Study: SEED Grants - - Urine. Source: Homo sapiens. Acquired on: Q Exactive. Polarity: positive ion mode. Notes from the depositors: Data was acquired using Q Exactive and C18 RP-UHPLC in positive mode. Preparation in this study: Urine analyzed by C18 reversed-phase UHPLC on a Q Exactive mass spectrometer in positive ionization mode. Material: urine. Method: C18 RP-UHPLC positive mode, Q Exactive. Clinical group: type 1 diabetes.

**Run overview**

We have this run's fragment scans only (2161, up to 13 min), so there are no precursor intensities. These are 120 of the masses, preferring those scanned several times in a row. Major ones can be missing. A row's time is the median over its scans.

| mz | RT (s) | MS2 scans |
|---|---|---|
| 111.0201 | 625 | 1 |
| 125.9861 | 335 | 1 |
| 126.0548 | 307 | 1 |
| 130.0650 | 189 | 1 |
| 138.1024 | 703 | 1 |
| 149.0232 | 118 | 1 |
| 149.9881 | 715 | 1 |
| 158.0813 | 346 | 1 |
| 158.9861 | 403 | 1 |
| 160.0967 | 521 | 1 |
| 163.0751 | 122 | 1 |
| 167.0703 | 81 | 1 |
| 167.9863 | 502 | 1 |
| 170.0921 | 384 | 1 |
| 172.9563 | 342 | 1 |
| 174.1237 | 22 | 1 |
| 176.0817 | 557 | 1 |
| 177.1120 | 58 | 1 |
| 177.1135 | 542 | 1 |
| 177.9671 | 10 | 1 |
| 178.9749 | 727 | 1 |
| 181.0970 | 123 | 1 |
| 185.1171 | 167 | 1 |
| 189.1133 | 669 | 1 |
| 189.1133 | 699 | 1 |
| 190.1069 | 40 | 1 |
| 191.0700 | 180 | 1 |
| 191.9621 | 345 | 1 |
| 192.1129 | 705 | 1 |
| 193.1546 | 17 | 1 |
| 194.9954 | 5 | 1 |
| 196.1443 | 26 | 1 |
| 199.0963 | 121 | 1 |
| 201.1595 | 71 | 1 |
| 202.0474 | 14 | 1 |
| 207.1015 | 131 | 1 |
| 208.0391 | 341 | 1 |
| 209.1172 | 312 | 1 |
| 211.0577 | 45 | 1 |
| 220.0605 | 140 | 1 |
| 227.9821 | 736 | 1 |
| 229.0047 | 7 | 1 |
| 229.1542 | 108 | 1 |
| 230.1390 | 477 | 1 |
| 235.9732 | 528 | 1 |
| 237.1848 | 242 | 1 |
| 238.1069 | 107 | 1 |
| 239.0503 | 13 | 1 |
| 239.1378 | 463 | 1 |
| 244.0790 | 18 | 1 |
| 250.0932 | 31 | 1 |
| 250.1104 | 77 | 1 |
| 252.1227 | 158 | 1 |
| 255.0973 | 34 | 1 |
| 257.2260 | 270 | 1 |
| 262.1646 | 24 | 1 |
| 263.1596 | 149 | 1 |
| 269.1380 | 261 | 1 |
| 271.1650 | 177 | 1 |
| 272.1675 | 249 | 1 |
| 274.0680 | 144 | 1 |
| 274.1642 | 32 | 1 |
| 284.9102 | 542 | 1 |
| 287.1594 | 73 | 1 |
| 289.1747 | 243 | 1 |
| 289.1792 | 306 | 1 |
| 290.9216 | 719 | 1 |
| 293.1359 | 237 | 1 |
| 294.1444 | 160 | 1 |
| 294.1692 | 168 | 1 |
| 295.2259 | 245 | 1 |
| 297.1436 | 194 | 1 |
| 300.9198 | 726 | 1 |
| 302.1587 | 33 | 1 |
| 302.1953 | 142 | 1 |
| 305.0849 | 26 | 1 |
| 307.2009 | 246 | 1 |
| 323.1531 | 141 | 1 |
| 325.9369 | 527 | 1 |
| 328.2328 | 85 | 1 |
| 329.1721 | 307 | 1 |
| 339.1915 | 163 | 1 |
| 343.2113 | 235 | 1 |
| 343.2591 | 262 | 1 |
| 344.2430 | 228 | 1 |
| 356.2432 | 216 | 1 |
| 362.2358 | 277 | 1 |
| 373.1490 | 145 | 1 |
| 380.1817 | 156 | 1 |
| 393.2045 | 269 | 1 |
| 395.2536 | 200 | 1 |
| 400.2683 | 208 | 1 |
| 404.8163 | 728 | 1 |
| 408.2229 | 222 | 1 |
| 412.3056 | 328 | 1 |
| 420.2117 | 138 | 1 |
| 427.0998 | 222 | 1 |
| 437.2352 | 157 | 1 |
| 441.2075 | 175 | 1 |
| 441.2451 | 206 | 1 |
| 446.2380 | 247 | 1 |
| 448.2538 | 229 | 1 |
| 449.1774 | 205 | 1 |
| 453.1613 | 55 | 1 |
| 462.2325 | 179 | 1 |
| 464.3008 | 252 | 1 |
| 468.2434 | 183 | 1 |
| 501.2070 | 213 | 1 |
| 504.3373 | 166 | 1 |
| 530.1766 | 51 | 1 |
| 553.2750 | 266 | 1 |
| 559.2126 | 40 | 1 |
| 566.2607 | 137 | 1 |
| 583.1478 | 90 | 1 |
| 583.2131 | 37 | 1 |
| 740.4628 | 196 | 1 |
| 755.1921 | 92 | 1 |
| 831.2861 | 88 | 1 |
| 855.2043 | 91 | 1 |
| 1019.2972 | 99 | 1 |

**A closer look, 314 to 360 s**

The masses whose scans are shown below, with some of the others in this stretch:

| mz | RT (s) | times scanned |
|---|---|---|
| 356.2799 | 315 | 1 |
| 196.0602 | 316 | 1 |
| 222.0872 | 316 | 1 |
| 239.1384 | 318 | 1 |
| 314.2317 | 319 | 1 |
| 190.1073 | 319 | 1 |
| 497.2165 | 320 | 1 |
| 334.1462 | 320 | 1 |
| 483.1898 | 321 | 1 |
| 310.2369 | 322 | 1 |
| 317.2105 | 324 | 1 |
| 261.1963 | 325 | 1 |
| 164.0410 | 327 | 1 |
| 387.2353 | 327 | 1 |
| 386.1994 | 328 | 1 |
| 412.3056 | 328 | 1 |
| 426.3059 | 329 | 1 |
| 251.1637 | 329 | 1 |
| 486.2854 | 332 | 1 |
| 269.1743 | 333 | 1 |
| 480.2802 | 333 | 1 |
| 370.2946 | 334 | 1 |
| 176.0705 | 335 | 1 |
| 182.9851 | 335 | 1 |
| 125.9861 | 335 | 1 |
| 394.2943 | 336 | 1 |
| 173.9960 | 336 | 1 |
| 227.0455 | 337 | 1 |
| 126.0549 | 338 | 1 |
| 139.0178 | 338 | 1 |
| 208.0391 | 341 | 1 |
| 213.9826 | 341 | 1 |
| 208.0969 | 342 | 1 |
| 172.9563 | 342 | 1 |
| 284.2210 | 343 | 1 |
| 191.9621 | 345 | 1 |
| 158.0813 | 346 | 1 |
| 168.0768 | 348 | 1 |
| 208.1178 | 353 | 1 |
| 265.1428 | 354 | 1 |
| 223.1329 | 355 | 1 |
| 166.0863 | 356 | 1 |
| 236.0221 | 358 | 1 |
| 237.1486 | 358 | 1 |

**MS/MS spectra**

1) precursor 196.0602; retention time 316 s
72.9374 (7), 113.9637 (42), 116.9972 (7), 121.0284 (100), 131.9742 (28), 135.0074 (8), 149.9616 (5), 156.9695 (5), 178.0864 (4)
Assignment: Composition C9H10NO4+; not identified further. Confidence 1.00.
Annotated peaks:
  121.0284 = C7H5O2+

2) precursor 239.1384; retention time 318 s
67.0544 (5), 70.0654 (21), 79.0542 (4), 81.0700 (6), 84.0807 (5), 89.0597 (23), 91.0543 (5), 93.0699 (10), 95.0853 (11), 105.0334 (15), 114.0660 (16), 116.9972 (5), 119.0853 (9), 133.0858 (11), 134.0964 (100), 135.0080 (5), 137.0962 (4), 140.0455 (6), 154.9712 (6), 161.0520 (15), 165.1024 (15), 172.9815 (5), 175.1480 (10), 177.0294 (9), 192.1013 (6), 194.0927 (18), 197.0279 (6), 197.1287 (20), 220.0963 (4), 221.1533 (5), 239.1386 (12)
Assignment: Losses from the precursor: C2H2O to 197.1287. Small ions: 165.1024 C9H13N2O+, 134.0964 C9H12N+, 133.0858 C6H13O3+, 119.0853 C9H11+, 95.0853 C7H11+, 93.0699 C7H9+, 89.0597 C4H9O2+, 81.0700 C6H9+, 70.0654 C4H8N+. Tentative formulas, best first: C12H19N2O3+ 0.11.

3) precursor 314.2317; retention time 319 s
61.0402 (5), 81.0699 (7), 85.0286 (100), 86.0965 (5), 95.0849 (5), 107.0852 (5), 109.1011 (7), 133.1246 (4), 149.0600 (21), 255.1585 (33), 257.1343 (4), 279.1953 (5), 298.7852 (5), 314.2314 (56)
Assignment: Composition C17H32NO4+; not identified further. Confidence 1.00.
Annotated peaks:
  81.0699 = C6H9+
  85.0286 = C4H5O2+
  86.0965 = C5H12N+
  95.0849 = C7H11+
  107.0852 = C8H11+
  109.1011 = C8H13+
  149.0600 = C9H9O2+
  255.1585 = C14H23O4+
  279.1953 = C17H27O3+
  314.2314 = C17H32NO4+ (precursor)

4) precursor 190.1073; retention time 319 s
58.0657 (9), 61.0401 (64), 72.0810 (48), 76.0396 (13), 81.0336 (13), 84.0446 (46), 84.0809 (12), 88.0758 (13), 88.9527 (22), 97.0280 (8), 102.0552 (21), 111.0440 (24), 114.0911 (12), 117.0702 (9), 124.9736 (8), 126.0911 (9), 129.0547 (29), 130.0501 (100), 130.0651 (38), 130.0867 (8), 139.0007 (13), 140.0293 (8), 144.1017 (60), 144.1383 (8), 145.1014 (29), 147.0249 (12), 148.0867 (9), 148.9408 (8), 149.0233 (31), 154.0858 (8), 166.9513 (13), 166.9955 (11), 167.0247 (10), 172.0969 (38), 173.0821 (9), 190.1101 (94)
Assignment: Losses from the precursor: H2O to 172.0969, CH2O2 to 144.1017. Small ions: 173.0821 C9H9N4+, 172.0969 C8H14NO3+, 148.0867 C8H10N3+, 144.1017 C7H14NO2+, 130.0867 C6H12NO2+, 130.0501 C5H8NO3+, 129.0547 C6H9O3+, 126.0911 C7H12NO+, 114.0911 C6H12NO+, 102.0552 C4H8NO2+, 88.0758 C4H10NO+, 84.0809 C5H10N+, 84.0446 C4H6NO+, 76.0396 C2H6NO2+, 72.0810 C4H10N+, 58.0657 C3H8N+.

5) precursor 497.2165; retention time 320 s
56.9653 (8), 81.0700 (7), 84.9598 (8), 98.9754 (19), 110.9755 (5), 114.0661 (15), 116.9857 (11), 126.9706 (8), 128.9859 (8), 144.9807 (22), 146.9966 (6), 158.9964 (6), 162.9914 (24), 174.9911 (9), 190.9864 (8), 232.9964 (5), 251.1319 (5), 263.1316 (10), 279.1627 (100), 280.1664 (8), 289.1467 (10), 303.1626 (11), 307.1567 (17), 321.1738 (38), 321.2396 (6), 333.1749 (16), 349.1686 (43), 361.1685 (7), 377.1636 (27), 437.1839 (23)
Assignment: Small ions: 114.0661 C4H8N3O+, 81.0700 C6H9+.

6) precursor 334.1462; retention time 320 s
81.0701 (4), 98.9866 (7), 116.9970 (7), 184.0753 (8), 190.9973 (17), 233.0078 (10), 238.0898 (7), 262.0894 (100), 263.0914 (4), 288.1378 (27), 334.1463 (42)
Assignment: Tentative formulas, best first: C18H24NO3S+ 0.17.

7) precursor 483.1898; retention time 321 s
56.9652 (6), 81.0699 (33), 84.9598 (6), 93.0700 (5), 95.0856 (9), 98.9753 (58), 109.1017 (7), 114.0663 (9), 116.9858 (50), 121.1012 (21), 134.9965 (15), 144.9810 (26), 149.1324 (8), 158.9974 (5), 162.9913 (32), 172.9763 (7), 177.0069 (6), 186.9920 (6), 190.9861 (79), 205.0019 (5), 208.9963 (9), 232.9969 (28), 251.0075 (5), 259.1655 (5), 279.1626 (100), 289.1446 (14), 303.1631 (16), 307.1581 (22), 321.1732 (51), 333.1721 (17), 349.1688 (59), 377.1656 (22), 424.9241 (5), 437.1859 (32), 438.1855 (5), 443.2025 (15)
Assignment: Losses from the precursor: CH2O2 to 437.1859, C6H8O6 to 307.1581. Small ions: 149.1324 C11H17+, 121.1012 C9H13+, 114.0663 C4H8N3O+, 109.1017 C8H13+, 95.0856 C7H11+, 81.0699 C6H9+.

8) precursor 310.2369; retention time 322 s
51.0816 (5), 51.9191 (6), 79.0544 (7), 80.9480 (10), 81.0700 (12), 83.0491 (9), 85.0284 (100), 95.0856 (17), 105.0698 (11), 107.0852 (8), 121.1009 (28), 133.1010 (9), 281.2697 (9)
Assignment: Best ion formula, uncertain: C18H32NO3+. Confidence 0.76.
Annotated peaks:
  79.0544 = C6H7+
  81.0700 = C6H9+
  83.0491 = C5H7O+
  85.0284 = C4H5O2+
  95.0856 = C7H11+
  105.0698 = C8H9+
  107.0852 = C8H11+
  121.1009 = C9H13+
  133.1010 = C10H13+

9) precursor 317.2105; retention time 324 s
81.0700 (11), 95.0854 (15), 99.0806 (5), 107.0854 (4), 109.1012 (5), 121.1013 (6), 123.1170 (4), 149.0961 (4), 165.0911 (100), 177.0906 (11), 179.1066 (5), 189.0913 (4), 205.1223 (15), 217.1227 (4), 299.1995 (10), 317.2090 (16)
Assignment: Composition C20H29O3+; not identified further. Confidence 1.00.
Annotated peaks:
  81.0700 = C6H9+
  95.0854 = C7H11+
  99.0806 = C6H11O+
  107.0854 = C8H11+
  109.1012 = C8H13+
  121.1013 = C9H13+
  123.1170 = C9H15+
  149.0961 = C10H13O+
  165.0911 = C10H13O2+
  177.0906 = C11H13O2+
  179.1066 = C11H15O2+
  189.0913 = C12H13O2+
  205.1223 = C13H17O2+
  217.1227 = C14H17O2+
  299.1995 = C20H27O2+
  317.2090 = C20H29O3+ (precursor)

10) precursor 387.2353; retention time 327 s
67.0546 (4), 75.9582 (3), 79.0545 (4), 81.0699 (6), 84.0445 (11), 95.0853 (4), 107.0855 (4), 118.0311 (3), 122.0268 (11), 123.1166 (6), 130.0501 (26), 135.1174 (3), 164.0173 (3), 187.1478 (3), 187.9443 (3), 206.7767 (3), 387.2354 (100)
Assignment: Small ions: 135.1174 C10H15+, 130.0501 C5H8NO3+, 123.1166 C9H15+, 107.0855 C8H11+, 95.0853 C7H11+, 84.0445 C4H6NO+, 81.0699 C6H9+, 79.0545 C6H7+, 67.0546 C5H7+.

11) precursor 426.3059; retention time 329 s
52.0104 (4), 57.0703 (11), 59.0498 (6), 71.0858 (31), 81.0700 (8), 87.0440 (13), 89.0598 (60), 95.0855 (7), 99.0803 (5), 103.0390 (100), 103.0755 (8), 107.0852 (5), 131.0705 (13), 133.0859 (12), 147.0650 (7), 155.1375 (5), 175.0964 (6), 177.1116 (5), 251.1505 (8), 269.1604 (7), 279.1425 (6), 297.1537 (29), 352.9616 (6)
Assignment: Likely formula C20H40O8 ([M+NH4]+, ion C20H44NO8+). Confidence 0.97.
Annotated peaks:
  57.0703 = C4H9+
  59.0498 = C3H7O+
  71.0858 = C5H11+
  81.0700 = C6H9+
  87.0440 = C4H7O2+
  89.0598 = C4H9O2+
  95.0855 = C7H11+
  99.0803 = C6H11O+
  103.0390 = C4H7O3+
  103.0755 = C5H11O2+
  107.0852 = C8H11+
  131.0705 = C6H11O3+
  133.0859 = C6H13O3+
  147.0650 = C6H11O4+
  175.0964 = C8H15O4+
  177.1116 = C8H17O4+
  269.1604 = C11H25O7+
  297.1537 = C12H25O8+

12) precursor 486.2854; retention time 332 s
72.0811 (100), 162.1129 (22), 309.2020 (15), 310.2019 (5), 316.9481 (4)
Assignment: Small ions: 162.1129 C7H16NO3+, 72.0811 C4H10N+.

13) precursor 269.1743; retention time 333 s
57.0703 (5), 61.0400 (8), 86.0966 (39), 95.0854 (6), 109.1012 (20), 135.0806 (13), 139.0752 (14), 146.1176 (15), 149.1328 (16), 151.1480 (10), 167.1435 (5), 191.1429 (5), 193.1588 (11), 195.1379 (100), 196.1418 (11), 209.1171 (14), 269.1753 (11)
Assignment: Small ions: 167.1435 C11H19O+, 151.1480 C11H19+, 149.1328 C11H17+, 146.1176 C7H16NO2+, 135.0806 C9H11O+, 109.1012 C8H13+, 95.0854 C7H11+, 86.0966 C5H12N+.

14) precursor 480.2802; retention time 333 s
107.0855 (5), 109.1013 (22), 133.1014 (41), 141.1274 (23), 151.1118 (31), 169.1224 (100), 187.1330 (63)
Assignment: Likely formula C22H38O10 ([M+NH4]+, ion C22H42NO10+). Confidence 0.96.
Annotated peaks:
  107.0855 = C8H11+
  109.1013 = C8H13+
  133.1014 = C10H13+
  141.1274 = C9H17O+
  151.1118 = C10H15O+
  169.1224 = C10H17O2+
  187.1330 = C10H19O3+

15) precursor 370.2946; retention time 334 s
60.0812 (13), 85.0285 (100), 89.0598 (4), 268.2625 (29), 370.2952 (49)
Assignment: Composition C21H40NO4+; not identified further. Confidence 1.00.
Annotated peaks:
  60.0812 = C3H10N+
  85.0285 = C4H5O2+
  268.2625 = C17H34NO+
  370.2952 = C21H40NO4+ (precursor)

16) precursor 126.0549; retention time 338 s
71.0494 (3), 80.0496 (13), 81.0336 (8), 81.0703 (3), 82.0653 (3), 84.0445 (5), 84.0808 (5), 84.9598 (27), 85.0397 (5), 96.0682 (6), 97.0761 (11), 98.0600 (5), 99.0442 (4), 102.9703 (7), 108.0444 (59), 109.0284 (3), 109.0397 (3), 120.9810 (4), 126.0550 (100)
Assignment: Likely formula C6H7NO2 ([M+H]+, ion C6H8NO2+). Confidence 0.87.
Annotated peaks:
  71.0494 = C4H7O+
  80.0496 = C5H6N+
  81.0336 = C5H5O+
  82.0653 = C5H8N+
  84.0445 = C4H6NO+
  98.0600 = C5H8NO+
  99.0442 = C5H7O2+
  108.0444 = C6H6NO+
  109.0284 = C6H5O2+
  126.0550 = C6H8NO2+ (precursor)

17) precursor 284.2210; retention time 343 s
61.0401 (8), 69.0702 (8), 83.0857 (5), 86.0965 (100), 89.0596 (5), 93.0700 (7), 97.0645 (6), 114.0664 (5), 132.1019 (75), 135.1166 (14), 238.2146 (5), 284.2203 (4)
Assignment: Likely formula C16H29NO3 ([M+H]+, ion C16H30NO3+). Confidence 0.72. Class: Carboxylic acids and derivatives.
Annotated peaks:
  69.0702 = C5H9+
  83.0857 = C6H11+
  86.0965 = C5H12N+
  93.0700 = C7H9+
  97.0645 = C6H9O+
  132.1019 = C6H14NO2+
  135.1166 = C10H15+
  284.2203 = C16H30NO3+ (precursor)

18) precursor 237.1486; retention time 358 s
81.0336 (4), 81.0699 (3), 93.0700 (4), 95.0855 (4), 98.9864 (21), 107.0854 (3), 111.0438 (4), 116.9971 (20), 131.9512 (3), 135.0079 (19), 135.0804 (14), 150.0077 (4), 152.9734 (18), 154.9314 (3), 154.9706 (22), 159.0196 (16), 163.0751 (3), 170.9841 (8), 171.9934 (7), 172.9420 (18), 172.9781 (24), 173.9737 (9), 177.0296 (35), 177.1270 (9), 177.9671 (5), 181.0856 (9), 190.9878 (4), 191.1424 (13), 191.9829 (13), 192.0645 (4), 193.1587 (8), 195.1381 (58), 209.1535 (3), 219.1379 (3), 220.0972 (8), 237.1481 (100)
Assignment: Best ion formula, uncertain: C14H21O3+. The call may need more than this one scan. Some main peaks are unassigned, so the spectrum may be mixed.

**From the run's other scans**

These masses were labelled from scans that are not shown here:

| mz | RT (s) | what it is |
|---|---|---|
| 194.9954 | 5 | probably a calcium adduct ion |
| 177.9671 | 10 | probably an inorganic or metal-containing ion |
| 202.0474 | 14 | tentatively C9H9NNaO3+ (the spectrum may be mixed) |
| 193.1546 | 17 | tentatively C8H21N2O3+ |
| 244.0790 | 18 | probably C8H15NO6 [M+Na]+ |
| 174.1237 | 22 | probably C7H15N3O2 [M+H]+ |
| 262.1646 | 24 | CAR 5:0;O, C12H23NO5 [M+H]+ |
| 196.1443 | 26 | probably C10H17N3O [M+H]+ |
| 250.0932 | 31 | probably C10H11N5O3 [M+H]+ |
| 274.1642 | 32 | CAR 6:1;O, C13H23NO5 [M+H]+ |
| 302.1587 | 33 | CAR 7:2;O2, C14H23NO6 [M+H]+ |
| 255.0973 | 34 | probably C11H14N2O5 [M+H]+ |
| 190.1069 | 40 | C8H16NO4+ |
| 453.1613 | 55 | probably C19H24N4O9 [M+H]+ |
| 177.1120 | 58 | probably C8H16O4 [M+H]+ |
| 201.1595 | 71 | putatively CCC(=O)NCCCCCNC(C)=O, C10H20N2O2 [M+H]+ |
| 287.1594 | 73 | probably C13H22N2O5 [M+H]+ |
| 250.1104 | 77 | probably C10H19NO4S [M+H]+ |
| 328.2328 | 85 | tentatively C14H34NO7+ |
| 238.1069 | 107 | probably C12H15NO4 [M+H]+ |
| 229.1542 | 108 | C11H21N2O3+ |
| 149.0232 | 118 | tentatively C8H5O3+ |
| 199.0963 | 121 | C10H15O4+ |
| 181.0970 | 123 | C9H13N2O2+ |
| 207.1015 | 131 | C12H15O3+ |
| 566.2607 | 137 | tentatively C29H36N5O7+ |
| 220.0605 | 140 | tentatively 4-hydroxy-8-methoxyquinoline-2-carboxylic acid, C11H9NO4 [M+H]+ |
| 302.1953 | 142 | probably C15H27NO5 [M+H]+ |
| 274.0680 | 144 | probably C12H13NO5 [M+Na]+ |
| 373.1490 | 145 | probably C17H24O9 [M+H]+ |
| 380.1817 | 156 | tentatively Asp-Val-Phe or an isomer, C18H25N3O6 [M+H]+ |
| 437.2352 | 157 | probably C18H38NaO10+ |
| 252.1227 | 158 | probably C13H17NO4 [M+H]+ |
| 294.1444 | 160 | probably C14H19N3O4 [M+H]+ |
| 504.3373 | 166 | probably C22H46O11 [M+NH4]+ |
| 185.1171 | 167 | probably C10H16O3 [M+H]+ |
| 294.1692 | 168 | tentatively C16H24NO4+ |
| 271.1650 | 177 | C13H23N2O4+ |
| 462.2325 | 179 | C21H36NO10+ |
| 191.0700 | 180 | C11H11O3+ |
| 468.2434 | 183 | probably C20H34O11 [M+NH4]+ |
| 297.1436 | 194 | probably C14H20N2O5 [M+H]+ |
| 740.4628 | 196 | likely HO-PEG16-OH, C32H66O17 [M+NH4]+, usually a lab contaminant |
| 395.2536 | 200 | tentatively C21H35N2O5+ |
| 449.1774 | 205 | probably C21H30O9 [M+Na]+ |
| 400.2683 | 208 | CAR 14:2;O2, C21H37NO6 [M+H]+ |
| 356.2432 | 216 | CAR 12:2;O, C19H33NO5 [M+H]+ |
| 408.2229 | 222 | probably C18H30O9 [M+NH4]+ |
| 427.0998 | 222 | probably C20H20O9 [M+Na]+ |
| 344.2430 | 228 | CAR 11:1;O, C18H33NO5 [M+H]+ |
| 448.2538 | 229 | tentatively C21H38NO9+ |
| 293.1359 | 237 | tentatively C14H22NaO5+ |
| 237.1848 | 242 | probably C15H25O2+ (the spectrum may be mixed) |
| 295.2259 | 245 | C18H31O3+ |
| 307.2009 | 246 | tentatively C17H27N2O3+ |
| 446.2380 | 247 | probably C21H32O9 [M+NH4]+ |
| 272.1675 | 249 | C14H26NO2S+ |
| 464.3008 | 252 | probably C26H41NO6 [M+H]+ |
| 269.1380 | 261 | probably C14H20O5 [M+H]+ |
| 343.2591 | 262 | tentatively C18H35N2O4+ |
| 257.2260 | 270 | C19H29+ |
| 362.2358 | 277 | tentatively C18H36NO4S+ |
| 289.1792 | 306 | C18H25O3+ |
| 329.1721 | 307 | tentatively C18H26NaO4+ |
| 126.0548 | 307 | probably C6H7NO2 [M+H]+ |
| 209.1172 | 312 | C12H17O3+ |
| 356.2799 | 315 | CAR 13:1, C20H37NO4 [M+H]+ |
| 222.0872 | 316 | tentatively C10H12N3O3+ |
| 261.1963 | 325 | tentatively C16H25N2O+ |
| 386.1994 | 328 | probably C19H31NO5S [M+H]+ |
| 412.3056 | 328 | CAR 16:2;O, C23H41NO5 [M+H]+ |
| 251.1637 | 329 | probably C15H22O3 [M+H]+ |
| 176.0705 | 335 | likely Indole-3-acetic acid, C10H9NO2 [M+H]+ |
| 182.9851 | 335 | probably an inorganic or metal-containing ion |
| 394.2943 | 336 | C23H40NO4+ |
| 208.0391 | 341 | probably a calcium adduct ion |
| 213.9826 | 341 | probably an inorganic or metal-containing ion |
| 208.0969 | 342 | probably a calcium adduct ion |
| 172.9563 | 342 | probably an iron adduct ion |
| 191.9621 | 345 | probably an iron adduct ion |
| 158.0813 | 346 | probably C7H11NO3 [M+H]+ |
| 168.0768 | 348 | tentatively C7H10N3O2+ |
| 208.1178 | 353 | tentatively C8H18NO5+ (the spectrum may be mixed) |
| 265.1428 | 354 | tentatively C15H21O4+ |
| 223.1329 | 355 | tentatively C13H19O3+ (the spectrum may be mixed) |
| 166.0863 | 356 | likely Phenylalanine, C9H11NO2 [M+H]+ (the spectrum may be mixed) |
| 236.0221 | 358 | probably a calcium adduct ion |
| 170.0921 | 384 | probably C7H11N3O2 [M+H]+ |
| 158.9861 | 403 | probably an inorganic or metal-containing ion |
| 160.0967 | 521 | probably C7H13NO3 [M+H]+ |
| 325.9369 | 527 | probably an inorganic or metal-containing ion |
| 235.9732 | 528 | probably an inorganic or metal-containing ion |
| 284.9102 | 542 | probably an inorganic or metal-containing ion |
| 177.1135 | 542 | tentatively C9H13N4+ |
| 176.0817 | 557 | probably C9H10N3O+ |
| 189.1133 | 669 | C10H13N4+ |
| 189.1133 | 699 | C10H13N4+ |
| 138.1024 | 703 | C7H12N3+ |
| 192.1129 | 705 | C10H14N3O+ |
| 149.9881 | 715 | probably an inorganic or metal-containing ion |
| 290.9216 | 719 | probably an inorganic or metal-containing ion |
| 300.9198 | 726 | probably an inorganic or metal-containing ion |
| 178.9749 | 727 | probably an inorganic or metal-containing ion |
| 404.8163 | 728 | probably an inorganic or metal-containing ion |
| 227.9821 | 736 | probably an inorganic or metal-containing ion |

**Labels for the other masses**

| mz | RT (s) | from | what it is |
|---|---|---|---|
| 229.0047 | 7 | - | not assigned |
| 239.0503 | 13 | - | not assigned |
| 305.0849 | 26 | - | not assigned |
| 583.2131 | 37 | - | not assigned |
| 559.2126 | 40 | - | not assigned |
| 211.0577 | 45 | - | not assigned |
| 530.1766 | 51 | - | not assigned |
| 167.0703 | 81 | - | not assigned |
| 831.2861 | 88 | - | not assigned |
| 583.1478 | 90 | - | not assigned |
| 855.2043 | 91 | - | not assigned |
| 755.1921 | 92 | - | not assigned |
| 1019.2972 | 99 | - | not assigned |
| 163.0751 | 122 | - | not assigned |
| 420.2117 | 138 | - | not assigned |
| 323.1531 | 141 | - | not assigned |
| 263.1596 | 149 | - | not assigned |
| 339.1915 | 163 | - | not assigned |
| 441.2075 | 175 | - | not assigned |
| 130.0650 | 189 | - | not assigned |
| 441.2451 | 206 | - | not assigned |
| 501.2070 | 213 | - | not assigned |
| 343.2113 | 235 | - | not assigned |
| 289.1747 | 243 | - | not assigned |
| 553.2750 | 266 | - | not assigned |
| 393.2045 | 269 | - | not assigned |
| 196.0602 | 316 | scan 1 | C9H10NO4+ |
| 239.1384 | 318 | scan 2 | not assigned |
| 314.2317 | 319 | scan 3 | C17H32NO4+ |
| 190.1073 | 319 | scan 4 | not assigned |
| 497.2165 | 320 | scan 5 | not assigned |
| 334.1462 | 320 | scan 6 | not assigned |
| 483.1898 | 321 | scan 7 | not assigned |
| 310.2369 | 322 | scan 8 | tentatively C18H32NO3+ |
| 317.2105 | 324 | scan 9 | C20H29O3+ |
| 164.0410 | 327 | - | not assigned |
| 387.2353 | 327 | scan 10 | not assigned |
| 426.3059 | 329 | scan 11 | probably C20H40O8 [M+NH4]+ |
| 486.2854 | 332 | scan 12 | not assigned |
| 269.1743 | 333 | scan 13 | not assigned |
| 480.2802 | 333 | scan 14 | probably C22H38O10 [M+NH4]+ |
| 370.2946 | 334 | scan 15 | C21H40NO4+ |
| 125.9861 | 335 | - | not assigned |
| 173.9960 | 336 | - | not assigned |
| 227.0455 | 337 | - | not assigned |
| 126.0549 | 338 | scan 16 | probably C6H7NO2 [M+H]+ |
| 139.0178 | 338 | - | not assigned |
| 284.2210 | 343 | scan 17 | probably C16H29NO3 [M+H]+ |
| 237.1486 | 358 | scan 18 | tentatively C14H21O3+ (the spectrum may be mixed) |
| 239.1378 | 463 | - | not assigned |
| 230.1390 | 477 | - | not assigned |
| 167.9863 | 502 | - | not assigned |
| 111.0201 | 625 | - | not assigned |